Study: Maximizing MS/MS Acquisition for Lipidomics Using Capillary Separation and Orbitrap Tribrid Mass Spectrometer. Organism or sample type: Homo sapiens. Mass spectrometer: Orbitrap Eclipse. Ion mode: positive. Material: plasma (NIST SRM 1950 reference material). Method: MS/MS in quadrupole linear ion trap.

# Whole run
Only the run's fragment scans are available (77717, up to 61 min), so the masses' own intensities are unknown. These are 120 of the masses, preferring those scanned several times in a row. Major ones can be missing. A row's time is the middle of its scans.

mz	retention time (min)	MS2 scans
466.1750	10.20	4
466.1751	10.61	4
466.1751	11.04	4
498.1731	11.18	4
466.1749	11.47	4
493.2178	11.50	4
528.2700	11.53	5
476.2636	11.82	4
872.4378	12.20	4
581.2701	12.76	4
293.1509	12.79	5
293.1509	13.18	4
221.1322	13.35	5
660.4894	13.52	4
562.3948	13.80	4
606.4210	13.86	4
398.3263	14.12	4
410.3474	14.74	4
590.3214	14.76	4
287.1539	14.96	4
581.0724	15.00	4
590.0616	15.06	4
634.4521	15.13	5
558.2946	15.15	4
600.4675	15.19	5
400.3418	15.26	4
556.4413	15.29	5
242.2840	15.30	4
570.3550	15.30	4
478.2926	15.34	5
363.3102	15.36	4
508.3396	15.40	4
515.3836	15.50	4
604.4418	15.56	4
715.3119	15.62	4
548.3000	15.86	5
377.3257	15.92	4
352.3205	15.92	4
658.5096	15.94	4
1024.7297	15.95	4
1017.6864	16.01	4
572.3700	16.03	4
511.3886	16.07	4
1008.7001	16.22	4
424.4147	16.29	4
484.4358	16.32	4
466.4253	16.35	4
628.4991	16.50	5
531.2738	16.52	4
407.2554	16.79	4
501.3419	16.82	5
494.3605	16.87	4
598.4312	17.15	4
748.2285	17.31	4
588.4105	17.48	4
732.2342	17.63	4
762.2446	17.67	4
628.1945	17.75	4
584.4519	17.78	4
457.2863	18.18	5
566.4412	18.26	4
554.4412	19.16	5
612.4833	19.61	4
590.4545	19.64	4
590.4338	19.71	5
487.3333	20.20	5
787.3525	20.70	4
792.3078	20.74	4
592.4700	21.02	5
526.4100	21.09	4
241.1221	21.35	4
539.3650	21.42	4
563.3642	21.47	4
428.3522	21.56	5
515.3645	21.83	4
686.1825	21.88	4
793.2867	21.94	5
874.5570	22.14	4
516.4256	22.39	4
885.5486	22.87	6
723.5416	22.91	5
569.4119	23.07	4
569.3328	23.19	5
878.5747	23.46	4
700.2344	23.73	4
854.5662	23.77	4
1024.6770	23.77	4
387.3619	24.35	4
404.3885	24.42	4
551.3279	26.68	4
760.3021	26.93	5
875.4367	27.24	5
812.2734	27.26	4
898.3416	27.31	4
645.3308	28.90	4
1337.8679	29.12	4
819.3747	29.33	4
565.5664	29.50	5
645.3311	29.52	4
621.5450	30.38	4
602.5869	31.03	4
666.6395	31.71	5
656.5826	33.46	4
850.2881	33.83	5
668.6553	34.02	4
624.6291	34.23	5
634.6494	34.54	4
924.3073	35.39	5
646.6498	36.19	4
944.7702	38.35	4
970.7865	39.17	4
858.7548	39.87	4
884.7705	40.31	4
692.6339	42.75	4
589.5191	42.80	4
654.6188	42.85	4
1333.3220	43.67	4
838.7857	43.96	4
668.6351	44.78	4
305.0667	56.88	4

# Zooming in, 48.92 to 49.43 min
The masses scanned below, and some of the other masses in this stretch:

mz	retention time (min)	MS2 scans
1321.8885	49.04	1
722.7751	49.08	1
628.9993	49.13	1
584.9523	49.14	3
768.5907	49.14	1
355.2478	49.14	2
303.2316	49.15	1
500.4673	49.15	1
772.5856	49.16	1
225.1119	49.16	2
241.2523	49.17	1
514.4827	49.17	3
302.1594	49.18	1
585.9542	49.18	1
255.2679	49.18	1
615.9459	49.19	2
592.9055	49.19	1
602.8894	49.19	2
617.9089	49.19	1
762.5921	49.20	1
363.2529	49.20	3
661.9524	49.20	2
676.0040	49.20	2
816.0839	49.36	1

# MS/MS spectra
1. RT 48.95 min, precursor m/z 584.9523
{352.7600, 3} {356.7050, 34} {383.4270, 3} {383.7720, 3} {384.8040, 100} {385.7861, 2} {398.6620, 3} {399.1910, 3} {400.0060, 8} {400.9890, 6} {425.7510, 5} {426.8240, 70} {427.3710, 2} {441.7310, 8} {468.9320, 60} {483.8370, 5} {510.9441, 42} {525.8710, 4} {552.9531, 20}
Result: Likely inorganic or metal-containing ion.

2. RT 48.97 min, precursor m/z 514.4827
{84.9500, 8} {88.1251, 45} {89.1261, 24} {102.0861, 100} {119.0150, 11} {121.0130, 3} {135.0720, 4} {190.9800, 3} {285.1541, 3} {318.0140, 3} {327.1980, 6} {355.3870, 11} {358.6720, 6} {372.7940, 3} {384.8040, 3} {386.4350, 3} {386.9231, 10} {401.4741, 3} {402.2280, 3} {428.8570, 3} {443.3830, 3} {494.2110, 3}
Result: Best ion formula, uncertain: C31H64NO4+. A better scan would help confirm this. Some main peaks are unassigned, so the spectrum may be mixed.

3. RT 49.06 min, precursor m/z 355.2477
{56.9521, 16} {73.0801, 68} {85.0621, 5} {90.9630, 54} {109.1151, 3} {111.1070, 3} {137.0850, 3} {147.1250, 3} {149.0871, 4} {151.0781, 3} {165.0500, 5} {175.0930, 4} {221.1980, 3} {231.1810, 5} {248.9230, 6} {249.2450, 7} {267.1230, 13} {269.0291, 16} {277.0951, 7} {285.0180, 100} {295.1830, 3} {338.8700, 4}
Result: Likely siloxane background ion. A better scan would help confirm this.

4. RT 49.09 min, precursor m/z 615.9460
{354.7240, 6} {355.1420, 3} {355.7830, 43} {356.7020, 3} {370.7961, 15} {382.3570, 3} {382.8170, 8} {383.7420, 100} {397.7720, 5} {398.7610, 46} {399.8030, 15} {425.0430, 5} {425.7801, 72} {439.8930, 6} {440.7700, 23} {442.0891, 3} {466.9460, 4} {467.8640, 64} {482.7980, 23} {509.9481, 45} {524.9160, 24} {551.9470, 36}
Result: Likely inorganic or metal-containing ion.

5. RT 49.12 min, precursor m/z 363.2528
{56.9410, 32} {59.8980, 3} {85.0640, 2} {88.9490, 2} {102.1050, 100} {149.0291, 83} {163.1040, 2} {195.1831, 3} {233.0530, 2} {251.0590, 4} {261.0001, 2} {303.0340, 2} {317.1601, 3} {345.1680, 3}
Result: Ion formula C22H35O4+; adduct and structure open. A better scan would help confirm this.

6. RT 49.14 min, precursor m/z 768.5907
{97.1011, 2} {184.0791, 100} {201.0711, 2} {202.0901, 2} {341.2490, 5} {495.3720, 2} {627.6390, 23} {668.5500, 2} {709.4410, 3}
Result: Best ion formula, uncertain: C44H83NO7P+. A better scan would help confirm this. Some main peaks are unassigned, so the spectrum may be mixed.

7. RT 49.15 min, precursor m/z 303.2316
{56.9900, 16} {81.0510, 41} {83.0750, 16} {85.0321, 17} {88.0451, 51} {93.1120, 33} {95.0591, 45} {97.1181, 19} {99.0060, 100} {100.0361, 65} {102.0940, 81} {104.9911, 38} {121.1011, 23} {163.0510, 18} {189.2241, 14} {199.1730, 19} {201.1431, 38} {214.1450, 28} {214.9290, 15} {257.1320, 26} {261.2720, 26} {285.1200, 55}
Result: Best ion formula, uncertain: C20H31O2+. Some main peaks are unassigned, so the spectrum may be mixed.

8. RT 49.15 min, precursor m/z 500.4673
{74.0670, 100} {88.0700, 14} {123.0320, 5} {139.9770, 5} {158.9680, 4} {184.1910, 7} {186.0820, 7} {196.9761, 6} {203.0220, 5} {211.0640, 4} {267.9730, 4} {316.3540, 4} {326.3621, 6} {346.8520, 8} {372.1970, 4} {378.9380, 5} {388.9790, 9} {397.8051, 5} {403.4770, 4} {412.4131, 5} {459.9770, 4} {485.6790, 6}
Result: Best ion formula, uncertain: C30H62NO4+. Some main peaks are unassigned, so the spectrum may be mixed.

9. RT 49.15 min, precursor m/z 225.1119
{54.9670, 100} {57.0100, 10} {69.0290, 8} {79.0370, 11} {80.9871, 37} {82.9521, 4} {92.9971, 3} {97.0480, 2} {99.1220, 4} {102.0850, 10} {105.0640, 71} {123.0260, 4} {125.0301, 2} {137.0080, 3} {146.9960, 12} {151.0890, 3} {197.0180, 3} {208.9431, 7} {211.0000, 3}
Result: Ion formula C12H17O4+; adduct and structure open. A better scan would help confirm this.

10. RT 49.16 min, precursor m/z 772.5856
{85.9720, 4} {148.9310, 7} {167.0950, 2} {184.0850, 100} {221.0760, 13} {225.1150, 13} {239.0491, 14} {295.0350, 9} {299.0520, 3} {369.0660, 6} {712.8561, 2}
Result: Best ion formula, uncertain: C43H83NO8P+.
Assigned peaks: 225.1150: C15H15NO+•

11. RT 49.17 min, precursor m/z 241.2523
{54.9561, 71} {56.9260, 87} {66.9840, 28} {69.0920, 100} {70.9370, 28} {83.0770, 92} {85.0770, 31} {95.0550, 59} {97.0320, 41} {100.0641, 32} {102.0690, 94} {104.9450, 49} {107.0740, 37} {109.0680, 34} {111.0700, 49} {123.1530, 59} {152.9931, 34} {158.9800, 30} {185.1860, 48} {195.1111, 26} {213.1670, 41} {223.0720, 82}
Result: Formula: undetermined. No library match.

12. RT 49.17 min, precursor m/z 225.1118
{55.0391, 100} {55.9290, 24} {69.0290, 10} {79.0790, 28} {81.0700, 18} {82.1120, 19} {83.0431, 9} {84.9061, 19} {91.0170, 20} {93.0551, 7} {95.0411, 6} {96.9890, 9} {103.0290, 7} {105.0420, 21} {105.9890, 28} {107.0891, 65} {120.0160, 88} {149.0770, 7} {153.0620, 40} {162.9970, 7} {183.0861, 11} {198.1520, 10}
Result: Ion formula C12H17O4+; adduct and structure open. A better scan would help confirm this. Some main peaks are unassigned, so the spectrum may be mixed.

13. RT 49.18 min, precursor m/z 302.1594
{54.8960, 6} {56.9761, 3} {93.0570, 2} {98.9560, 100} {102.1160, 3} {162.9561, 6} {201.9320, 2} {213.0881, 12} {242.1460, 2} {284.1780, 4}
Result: Ion formula C14H24NO6+; adduct and structure open. A better scan would help confirm this. Some main peaks are unassigned, so the spectrum may be mixed.

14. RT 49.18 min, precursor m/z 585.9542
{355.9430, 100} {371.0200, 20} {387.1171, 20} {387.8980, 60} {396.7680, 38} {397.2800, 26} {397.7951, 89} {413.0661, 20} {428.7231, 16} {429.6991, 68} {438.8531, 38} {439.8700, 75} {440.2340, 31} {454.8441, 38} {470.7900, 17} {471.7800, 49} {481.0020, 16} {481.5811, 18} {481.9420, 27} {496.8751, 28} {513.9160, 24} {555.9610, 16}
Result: Likely inorganic or metal-containing ion.

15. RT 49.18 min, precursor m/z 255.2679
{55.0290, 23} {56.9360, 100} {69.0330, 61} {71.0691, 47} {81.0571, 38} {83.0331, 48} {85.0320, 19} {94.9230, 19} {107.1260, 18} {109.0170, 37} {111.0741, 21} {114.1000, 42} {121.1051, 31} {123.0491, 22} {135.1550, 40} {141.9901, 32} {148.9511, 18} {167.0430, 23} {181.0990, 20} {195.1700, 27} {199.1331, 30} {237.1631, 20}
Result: Formula: undetermined. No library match.

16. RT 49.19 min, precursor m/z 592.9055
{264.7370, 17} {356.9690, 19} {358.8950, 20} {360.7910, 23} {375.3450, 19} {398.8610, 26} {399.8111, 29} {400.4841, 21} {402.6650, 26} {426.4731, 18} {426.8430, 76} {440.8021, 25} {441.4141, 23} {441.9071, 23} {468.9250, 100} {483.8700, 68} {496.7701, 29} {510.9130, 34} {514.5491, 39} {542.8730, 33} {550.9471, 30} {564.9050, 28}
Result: Likely inorganic or metal-containing ion.

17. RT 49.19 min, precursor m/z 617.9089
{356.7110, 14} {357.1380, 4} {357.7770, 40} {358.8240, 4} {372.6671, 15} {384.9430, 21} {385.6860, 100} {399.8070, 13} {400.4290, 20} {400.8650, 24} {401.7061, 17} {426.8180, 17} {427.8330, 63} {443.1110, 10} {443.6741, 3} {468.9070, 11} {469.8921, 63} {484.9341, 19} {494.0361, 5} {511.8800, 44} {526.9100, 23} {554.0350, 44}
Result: Likely inorganic or metal-containing ion.

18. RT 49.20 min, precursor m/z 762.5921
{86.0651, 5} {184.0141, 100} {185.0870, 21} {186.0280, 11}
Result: Best ion formula, uncertain: C42H83NO8P+. The selected precursor is its M+2 isotope peak.

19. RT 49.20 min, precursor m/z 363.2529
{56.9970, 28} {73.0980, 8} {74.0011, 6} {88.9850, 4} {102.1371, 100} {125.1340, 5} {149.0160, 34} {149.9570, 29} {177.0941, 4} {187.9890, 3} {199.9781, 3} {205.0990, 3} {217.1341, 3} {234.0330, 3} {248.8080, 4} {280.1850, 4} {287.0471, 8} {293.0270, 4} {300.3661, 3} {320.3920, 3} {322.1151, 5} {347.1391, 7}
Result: Best ion formula, uncertain: C22H35O4+. Some main peaks are unassigned, so the spectrum may be mixed.

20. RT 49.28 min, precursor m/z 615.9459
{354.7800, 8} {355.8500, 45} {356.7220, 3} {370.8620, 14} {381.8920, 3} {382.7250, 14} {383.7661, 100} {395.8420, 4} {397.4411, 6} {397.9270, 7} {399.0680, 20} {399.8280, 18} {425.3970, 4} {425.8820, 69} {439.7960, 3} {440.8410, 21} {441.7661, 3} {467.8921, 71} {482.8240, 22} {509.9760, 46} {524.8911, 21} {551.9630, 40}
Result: Likely inorganic or metal-containing ion.

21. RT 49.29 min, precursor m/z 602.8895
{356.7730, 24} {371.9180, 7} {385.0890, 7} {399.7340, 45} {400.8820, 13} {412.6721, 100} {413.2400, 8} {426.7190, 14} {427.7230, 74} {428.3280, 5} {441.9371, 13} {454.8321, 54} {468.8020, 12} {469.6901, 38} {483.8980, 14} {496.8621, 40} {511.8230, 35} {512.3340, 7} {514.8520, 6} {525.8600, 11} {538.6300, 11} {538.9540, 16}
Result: Likely inorganic or metal-containing ion.

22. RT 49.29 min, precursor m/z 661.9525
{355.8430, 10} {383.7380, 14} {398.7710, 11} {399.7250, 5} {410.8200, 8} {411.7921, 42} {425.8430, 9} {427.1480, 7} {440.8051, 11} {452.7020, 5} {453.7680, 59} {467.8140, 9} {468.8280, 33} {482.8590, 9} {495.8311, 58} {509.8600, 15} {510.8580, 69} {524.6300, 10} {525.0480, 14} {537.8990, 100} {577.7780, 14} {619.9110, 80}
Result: Likely inorganic or metal-containing ion.

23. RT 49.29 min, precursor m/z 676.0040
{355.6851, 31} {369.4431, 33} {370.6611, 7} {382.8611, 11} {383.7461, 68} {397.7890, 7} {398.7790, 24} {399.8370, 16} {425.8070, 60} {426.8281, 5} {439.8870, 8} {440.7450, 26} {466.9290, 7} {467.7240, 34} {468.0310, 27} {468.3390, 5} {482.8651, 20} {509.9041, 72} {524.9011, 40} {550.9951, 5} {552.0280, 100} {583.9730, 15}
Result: Likely inorganic or metal-containing ion.

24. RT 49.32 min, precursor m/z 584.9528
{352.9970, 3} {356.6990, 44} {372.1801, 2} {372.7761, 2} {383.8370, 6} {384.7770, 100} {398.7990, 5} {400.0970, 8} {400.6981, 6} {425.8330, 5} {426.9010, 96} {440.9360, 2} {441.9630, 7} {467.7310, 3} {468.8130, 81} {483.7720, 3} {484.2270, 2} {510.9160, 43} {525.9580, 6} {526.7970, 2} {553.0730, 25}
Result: Likely inorganic or metal-containing ion.

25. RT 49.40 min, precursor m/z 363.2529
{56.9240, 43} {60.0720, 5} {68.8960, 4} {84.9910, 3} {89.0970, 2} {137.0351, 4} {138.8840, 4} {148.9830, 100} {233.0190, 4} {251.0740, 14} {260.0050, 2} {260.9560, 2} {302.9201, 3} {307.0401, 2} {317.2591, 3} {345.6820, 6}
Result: Best ion formula, uncertain: C22H35O4+. Some main peaks are unassigned, so the spectrum may be mixed.

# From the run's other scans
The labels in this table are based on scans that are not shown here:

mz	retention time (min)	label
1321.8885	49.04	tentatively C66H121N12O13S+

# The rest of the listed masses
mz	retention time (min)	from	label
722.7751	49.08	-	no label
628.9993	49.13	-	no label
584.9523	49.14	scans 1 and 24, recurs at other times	probably an inorganic or metal-containing ion (perhaps background, or a peak's tail)
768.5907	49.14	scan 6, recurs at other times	tentatively C44H83NO7P+ (the spectrum may be mixed) (perhaps background, or a peak's tail)
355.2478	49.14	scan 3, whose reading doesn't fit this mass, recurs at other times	no label (perhaps background, or a peak's tail)
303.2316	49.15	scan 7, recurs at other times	tentatively C20H31O2+ (the spectrum may be mixed) (perhaps background, or a peak's tail)
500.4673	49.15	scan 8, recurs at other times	tentatively C30H62NO4+ (the spectrum may be mixed) (perhaps background, or a peak's tail)
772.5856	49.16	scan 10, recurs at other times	tentatively C43H83NO8P+ (perhaps background, or a peak's tail)
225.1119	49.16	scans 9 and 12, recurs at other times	probably C12H17O4+ (perhaps background, or a peak's tail)
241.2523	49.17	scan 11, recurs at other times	no label (perhaps background, or a peak's tail)
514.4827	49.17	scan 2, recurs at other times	tentatively C31H64NO4+ (the spectrum may be mixed) (perhaps background, or a peak's tail)
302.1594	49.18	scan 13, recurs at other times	probably C14H24NO6+ (the spectrum may be mixed) (perhaps background, or a peak's tail)
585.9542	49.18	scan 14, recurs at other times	probably an inorganic or metal-containing ion (perhaps background, or a peak's tail)
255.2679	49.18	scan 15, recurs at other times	no label (perhaps background, or a peak's tail)
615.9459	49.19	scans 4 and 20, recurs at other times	probably an inorganic or metal-containing ion (perhaps background, or a peak's tail)
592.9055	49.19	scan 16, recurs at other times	probably an inorganic or metal-containing ion (perhaps background, or a peak's tail)
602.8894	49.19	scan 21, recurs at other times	probably an inorganic or metal-containing ion (perhaps background, or a peak's tail)
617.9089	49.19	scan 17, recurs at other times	probably an inorganic or metal-containing ion (perhaps background, or a peak's tail)
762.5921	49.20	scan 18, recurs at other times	perhaps an isotope peak of C42H83NO8P+ (perhaps background, or a peak's tail)
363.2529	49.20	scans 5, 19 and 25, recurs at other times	probably C22H35O4+ (perhaps background, or a peak's tail)
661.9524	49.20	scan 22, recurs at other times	probably an inorganic or metal-containing ion (perhaps background, or a peak's tail)
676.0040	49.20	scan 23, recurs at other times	probably an inorganic or metal-containing ion (perhaps background, or a peak's tail)
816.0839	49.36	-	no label